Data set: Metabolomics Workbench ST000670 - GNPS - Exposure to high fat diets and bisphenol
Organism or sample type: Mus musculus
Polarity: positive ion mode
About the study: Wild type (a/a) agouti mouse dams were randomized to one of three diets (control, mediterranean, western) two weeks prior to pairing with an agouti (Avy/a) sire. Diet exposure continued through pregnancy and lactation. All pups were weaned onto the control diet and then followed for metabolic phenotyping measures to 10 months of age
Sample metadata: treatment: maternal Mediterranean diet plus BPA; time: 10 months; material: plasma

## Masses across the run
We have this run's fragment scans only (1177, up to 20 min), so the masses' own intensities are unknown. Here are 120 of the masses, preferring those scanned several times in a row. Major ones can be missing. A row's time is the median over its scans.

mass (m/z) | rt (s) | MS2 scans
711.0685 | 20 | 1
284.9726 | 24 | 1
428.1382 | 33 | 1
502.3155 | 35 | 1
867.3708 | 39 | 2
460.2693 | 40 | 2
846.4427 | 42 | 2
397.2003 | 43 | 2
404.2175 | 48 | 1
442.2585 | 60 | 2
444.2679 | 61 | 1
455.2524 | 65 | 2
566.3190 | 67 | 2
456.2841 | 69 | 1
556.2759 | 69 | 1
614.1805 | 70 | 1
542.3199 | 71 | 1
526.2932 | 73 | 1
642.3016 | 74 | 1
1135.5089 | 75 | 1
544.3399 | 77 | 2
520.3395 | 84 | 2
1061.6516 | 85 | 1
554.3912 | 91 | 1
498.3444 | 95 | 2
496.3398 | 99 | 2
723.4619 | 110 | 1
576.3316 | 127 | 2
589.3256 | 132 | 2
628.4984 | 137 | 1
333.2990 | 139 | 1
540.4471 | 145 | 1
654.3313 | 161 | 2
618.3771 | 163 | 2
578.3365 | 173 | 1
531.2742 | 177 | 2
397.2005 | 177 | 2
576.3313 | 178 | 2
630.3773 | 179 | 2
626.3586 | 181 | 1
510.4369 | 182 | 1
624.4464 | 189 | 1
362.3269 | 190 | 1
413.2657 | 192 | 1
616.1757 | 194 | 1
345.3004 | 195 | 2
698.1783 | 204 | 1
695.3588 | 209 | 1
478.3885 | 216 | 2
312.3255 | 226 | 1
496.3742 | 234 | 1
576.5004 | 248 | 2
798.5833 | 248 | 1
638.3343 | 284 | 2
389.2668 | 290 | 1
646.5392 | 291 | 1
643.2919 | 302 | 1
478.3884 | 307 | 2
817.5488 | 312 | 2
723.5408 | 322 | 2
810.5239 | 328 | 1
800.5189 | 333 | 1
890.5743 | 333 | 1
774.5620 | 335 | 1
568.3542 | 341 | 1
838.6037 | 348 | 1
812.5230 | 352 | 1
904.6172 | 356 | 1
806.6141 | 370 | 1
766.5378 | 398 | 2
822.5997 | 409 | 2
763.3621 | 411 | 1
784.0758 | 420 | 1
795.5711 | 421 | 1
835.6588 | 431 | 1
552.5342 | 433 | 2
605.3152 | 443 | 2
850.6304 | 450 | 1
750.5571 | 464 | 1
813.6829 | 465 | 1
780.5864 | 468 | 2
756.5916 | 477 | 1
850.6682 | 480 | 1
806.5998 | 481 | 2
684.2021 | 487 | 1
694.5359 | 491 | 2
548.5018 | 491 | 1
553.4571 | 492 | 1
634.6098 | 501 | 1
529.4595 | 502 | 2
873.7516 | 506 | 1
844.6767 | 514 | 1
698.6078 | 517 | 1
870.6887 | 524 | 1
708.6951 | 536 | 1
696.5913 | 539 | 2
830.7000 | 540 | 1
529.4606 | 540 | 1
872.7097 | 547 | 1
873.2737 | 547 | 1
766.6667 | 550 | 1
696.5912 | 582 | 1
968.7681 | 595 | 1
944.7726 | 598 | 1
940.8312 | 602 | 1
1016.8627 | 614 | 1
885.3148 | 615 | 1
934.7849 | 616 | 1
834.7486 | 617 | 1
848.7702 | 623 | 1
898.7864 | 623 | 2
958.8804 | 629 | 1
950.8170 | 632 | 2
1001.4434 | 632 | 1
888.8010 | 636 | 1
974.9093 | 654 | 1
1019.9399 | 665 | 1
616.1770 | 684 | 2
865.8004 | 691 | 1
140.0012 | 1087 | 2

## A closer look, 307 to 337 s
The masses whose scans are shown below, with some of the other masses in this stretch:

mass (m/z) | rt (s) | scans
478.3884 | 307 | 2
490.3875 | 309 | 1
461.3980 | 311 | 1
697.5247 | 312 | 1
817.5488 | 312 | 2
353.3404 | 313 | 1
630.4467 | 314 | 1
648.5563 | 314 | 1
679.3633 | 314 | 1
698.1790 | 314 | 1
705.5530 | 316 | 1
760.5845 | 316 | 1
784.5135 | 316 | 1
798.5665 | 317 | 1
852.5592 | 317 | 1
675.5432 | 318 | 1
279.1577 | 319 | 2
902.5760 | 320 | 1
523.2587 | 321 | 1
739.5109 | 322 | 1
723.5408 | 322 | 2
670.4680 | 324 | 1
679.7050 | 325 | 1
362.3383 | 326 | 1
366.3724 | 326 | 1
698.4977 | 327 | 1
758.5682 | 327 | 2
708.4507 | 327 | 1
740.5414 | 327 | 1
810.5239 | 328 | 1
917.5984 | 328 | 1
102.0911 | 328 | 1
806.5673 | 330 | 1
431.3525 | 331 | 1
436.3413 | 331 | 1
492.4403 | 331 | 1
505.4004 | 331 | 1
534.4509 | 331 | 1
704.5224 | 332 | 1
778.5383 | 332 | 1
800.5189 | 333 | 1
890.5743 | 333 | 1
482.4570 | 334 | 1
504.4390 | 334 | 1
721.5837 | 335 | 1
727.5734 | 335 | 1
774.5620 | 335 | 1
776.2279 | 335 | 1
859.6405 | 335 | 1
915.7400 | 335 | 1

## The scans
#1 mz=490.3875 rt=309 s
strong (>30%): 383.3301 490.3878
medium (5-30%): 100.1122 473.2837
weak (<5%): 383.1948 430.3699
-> Best ion formula, uncertain: C30H52NO4+. A better scan would help confirm this. Confidence 0.73.
Peaks:
m/z 490.3878 C30H52NO4+ (precursor)
m/z 430.3699 C28H48NO2+ loss of C2H4O2
m/z 383.3301 C27H43O+
m/z 100.1122 C6H14N+

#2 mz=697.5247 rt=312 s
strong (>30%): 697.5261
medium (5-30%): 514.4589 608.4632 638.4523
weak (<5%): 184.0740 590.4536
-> Likely formula C37H75N2O6P ([M+Na]+, ion C37H75N2NaO6P+). Confidence 0.98.
Peaks:
m/z 697.5261 C37H75N2NaO6P+ (precursor)
m/z 638.4523 C34H66NNaO6P+ loss of C3H9N

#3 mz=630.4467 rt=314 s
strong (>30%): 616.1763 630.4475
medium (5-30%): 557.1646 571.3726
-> Best ion formula, uncertain: C32H66NNaO7P+. A better scan would help confirm this. Some main peaks are unassigned, so the spectrum may be mixed.

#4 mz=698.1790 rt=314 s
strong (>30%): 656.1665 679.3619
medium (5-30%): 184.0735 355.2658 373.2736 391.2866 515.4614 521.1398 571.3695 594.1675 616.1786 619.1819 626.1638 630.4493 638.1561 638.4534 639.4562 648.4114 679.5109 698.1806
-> Best ion formula, uncertain: C35H41BrNO7S+.

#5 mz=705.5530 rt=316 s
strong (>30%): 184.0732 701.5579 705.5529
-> Best ion formula, uncertain: C38H78N2O7P+.

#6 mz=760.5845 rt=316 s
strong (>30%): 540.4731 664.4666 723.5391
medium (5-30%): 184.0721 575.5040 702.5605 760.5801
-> Best ion formula, uncertain: C42H83NO8P+. Some main peaks are unassigned, so the spectrum may be mixed.

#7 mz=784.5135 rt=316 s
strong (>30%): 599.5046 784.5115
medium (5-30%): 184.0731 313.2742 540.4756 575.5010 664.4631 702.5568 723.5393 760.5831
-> PS 36:4, C42H74NO10P, [M+H]+; phosphatidylserine by its class-specific fragments.
Peaks:
m/z 784.5115 C42H75NO10P+ (precursor)
m/z 599.5046 C39H67O4+
m/z 575.5010 C37H67O4+
m/z 313.2742 C19H37O3+

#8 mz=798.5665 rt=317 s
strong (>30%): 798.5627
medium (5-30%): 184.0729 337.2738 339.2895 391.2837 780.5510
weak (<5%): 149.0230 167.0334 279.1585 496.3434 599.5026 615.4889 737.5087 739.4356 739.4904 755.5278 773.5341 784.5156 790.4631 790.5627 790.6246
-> Tentatively the lipid PC 36:4;O (C44H80NO9P, [M+H]+). A better scan would help confirm this. Confidence 0.65.
Peaks:
m/z 798.5627 C44H81NO9P+ (precursor)
m/z 780.5510 C44H79NO8P+ loss of H2O
m/z 755.5278 C42H76O9P+ loss of C2H5N
m/z 739.4904 C41H72O9P+ loss of C3H9N
m/z 737.5087 C42H74O8P+ loss of C2H7NO
m/z 615.4889 C39H68O3P+
m/z 599.5026 C39H67O4+
m/z 496.3434 C24H51NO7P+
m/z 391.2837 C24H39O4+
m/z 339.2895 C21H39O3+
m/z 337.2738 C21H37O3+
m/z 279.1585 C16H23O4+
m/z 184.0729 C5H15NO4P+
m/z 167.0334 C8H7O4+
m/z 149.0230 C8H5O3+

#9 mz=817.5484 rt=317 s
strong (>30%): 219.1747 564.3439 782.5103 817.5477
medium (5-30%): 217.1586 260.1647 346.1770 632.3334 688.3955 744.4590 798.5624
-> Likely formula C48H69N3O7 ([M+NH4]+, ion C48H73N4O7+). Confidence 0.74.
Possible structures for C48H69N3O7 [M+NH4]+ (probability):
CC(C)(C)c1cc(Cn2c(=O)n(Cc3cc(C(C)(C)C)c(O)c(C(C)(C)C)c3)c(=O)n(C(O)c3cc(C(C)(C)C)c(O)c(C(C)(C)C)c3)c2=O)cc(C(C)(C)C)c1O (in silico), p=0.12
CC(C)(C)c1cc(Cn2c(=O)n(Cc3cc(C(C)(C)C)c(O)c(C(C)(C)C)c3)c(=O)n(Cc3cc(C(C)(C)C)c(O)c(C(C)(C)CO)c3)c2=O)cc(C(C)(C)C)c1O (in silico), p=0.04
not listed, p=0.84
Peaks:
m/z 817.5477 C48H73N4O7+ (precursor)
m/z 782.5103 C48H68N3O6+ loss of H2O + NH3
m/z 744.4590 C44H62N3O7+ loss of C4H11N
m/z 688.3955 C40H54N3O7+
m/z 632.3334 C36H46N3O7+
m/z 564.3439 C33H46N3O5+
m/z 346.1770 C18H24N3O4+
m/z 260.1647 C16H22NO2+
m/z 219.1747 C15H23O+
m/z 217.1586 C15H21O+

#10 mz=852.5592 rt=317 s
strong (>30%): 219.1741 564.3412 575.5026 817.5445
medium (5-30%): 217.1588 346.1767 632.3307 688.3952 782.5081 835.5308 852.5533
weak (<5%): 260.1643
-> Best ion formula, uncertain: C43H83NO13P+. Confidence 0.74.
Peaks:
m/z 852.5533 C43H83NO13P+ (precursor)
m/z 835.5308 C43H80O13P+ loss of NH3
m/z 817.5445 C43H80NO11P+•
m/z 782.5081 C43H75O10P+•
m/z 575.5026 C37H67O4+
m/z 346.1767 C16H29NO5P+
m/z 260.1643 C16H22NO2+
m/z 219.1741 C15H23O+
m/z 217.1588 C15H21O+

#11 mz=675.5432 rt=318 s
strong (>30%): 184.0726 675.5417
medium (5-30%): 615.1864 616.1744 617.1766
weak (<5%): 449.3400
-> SM 32:1;O2, C37H75N2O6P, [M+H]+; sphingomyelin by its class-specific fragments.
Peaks:
m/z 675.5417 C37H76N2O6P+ (precursor)
m/z 449.3400 C24H50O5P+
m/z 184.0726 C5H15NO4P+

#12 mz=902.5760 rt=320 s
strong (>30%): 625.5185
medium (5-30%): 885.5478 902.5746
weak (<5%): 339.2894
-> Likely formula C47H81O13P ([M+NH4]+, ion C47H85NO13P+). Confidence 1.00.
Peaks:
m/z 902.5746 C47H85NO13P+ (precursor)
m/z 885.5478 C47H82O13P+ loss of NH3
m/z 339.2894 C21H39O3+

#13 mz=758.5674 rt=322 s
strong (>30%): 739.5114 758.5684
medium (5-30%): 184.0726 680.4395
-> Fragments are those of a phosphatidylcholine. Mass fits PC 34:2, C42H80NO8P, as [M+H]+.
Peaks:
m/z 758.5684 C42H81NO8P+ (precursor)
m/z 184.0726 C5H15NO4P+

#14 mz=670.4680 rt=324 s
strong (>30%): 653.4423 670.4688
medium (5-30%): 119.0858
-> Likely formula C40H60O7 ([M+NH4]+, ion C40H64NO7+). Confidence 0.79.
Peaks:
m/z 670.4688 C40H64NO7+ (precursor)
m/z 653.4423 C40H61O7+ loss of NH3
m/z 119.0858 C9H11+

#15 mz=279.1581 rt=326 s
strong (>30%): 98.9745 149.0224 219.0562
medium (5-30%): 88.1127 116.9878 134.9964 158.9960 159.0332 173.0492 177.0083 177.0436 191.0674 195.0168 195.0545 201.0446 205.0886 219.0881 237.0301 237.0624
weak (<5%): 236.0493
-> Likely formula C16H22O4 ([M+H]+, ion C16H23O4+). Some main peaks are unassigned, so the spectrum may be mixed.

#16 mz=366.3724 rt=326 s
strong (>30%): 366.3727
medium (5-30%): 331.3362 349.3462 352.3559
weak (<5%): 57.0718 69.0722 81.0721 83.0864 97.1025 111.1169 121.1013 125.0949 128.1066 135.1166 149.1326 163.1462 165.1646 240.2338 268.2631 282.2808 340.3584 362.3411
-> Tentatively the lipid FA 24:1 amide (C24H47NO, [M+H]+). Confidence 0.61.
Peaks:
m/z 366.3727 C24H48NO+ (precursor)
m/z 352.3559 C23H46NO+ loss of CH2
m/z 349.3462 C24H45O+ loss of NH3
m/z 340.3584 C22H46NO+ loss of C2H2
m/z 331.3362 C24H43+ loss of H2O + NH3
m/z 282.2808 C18H36NO+ loss of C6H12
m/z 268.2631 C17H34NO+ loss of C7H14
m/z 240.2338 C15H30NO+
m/z 165.1646 C12H21+
m/z 149.1326 C11H17+
m/z 135.1166 C10H15+
m/z 128.1066 C7H14NO+
m/z 121.1013 C9H13+
m/z 111.1169 C8H15+
m/z 83.0864 C6H11+

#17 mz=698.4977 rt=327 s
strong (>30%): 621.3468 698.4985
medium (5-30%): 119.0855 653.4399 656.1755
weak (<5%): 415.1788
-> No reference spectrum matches. No formula scored well. Mass differences fit C2H7N to 653.4399. Fragments with one fitting formula: 119.0855 C9H11+.

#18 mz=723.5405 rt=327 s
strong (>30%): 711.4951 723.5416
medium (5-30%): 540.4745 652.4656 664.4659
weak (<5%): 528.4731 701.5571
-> The ion is C39H77N2NaO6P+.

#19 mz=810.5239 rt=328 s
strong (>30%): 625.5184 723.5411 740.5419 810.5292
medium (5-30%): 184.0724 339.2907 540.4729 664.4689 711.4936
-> Lipid: PS 38:5 (C44H76NO10P, [M+H]+). Sum composition; the individual chains are not resolved.
Peaks:
m/z 810.5292 C44H77NO10P+ (precursor)
m/z 711.4936 C40H72O8P+ loss of C4H5NO2
m/z 664.4689 C38H67NO6P+
m/z 339.2907 C21H39O3+

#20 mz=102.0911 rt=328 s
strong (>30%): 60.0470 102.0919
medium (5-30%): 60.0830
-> Best ion formula, uncertain: C5H12NO+.

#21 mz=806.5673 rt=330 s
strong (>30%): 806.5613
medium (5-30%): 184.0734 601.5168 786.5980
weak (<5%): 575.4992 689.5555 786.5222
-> PC 38:6, C46H80NO8P, [M+H]+; phosphatidylcholine by its class-specific fragments. Sum composition; the individual chains are not resolved.
Peaks:
m/z 806.5613 C46H81NO8P+ (precursor)
m/z 601.5168 C39H69O4+
m/z 184.0734 C5H15NO4P+

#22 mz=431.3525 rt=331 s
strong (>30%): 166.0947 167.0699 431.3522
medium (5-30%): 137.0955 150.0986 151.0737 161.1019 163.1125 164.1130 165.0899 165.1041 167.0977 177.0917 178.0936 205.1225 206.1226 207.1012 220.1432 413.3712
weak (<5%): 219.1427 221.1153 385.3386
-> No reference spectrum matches. No formula scored well. Fragments with one fitting formula: 163.1125 C11H15O+.

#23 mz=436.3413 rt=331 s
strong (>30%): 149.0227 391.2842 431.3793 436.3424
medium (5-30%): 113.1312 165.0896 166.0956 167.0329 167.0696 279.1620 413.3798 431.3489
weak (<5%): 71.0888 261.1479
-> Likely formula C26H42O4 ([M+NH4]+, ion C26H46NO4+). A better scan would help confirm this. Confidence 0.88.
Peaks:
m/z 436.3424 C26H46NO4+ (precursor)
m/z 391.2842 C24H39O4+ loss of C2H7N
m/z 167.0696 C9H11O3+
m/z 149.0227 C8H5O3+

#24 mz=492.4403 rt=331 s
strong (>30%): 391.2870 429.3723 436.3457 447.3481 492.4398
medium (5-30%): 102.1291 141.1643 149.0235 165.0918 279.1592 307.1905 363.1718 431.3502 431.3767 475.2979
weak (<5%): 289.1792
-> Best ion formula, uncertain: C31H58NO3+. Possibly formed in the source.

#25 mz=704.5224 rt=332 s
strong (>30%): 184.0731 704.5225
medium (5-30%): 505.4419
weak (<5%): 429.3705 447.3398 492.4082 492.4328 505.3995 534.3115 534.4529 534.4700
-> Lipid: PC 30:1 (C38H74NO8P, [M+H]+). Sum composition; the individual chains are not resolved.
Peaks:
m/z 704.5225 C38H75NO8P+ (precursor)
m/z 534.4529 C33H60NO4+
m/z 505.3995 C28H58O5P+
m/z 492.4082 C30H54NO4+
m/z 184.0731 C5H15NO4P+

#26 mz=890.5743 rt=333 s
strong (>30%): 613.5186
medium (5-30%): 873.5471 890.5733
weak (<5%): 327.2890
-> PI 37:4, C46H81O13P, [M+NH4]+; phosphatidylinositol by its class-specific fragments.
Peaks:
m/z 890.5733 C46H85NO13P+ (precursor)
m/z 873.5471 C46H82O13P+ loss of NH3
m/z 613.5186 C40H69O4+
m/z 327.2890 C20H39O3+

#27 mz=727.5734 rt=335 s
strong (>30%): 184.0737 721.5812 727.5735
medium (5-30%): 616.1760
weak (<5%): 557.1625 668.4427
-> Fragments are those of a sphingomyelin. Mass fits SM 36:3;O2, C41H79N2O6P, as [M+H]+.
Peaks:
m/z 727.5735 C41H80N2O6P+ (precursor)
m/z 184.0737 C5H15NO4P+

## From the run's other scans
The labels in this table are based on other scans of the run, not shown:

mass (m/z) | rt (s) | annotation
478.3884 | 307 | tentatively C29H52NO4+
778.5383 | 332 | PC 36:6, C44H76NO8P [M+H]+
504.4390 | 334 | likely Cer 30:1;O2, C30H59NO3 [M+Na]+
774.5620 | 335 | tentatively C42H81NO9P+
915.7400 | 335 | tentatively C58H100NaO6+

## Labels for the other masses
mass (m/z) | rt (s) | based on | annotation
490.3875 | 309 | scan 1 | tentatively C30H52NO4+
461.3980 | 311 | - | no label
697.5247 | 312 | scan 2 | probably C37H75N2O6P [M+Na]+
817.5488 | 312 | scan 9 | probably C48H69N3O7 [M+NH4]+
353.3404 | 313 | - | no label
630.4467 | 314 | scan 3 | tentatively C32H66NNaO7P+ (the spectrum may be mixed)
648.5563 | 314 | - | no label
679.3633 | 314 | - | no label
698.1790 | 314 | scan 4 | tentatively C35H41BrNO7S+
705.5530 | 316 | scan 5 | tentatively C38H78N2O7P+
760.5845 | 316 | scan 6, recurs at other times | tentatively C42H83NO8P+ (the spectrum may be mixed) (perhaps background, or a peak's tail)
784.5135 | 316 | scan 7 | PS 36:4, C42H74NO10P [M+H]+
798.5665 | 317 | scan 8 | tentatively PC 36:4;O, C44H80NO9P [M+H]+
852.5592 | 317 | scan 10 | tentatively C43H83NO13P+
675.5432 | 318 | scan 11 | SM 32:1;O2, C37H75N2O6P [M+H]+
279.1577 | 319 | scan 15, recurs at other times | probably C16H22O4 [M+H]+ (the spectrum may be mixed) (perhaps background, or a peak's tail)
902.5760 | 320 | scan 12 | probably C47H81O13P [M+NH4]+
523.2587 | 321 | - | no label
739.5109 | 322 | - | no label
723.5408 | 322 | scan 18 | probably C39H77N2NaO6P+
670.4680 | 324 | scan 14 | probably C40H60O7 [M+NH4]+
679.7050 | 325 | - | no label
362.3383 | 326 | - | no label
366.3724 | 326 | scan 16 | tentatively FA 24:1 amide, C24H47NO [M+H]+, usually a lab contaminant
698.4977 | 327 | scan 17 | no label
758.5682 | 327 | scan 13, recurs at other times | PC 34:2, C42H80NO8P [M+H]+ (perhaps background, or a peak's tail)
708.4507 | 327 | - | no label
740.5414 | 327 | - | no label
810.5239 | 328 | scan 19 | PS 38:5, C44H76NO10P [M+H]+
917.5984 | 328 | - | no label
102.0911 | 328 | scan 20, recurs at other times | tentatively C5H12NO+ (perhaps background, or a peak's tail)
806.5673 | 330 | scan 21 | PC 38:6, C46H80NO8P [M+H]+
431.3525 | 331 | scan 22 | no label
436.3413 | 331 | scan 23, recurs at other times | probably C26H42O4 [M+NH4]+ (perhaps background, or a peak's tail)
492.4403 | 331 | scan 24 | tentatively C31H58NO3+
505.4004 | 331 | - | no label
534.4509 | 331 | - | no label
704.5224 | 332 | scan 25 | PC 30:1, C38H74NO8P [M+H]+
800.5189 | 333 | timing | probably [M+Na]+ of the molecule that gives 778.5383 (PC 36:6)
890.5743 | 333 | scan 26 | PI 37:4, C46H81O13P [M+NH4]+
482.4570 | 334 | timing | probably [M+H]+ of the molecule that gives 504.4390 (likely Cer 30:1;O2)
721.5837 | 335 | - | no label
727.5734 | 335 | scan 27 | SM 36:3;O2, C41H79N2O6P [M+H]+
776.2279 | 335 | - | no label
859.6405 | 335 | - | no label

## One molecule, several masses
- At 332 s, 2 masses probably come from one molecule, PC 36:6 (C44H76NO8P): 778.5383 [M+H]+ and 800.5189 [M+Na]+.
- At 334 s, 2 masses probably come from one molecule, likely Cer 30:1;O2 (C30H59NO3): 504.4390 [M+Na]+ and 482.4570 [M+H]+.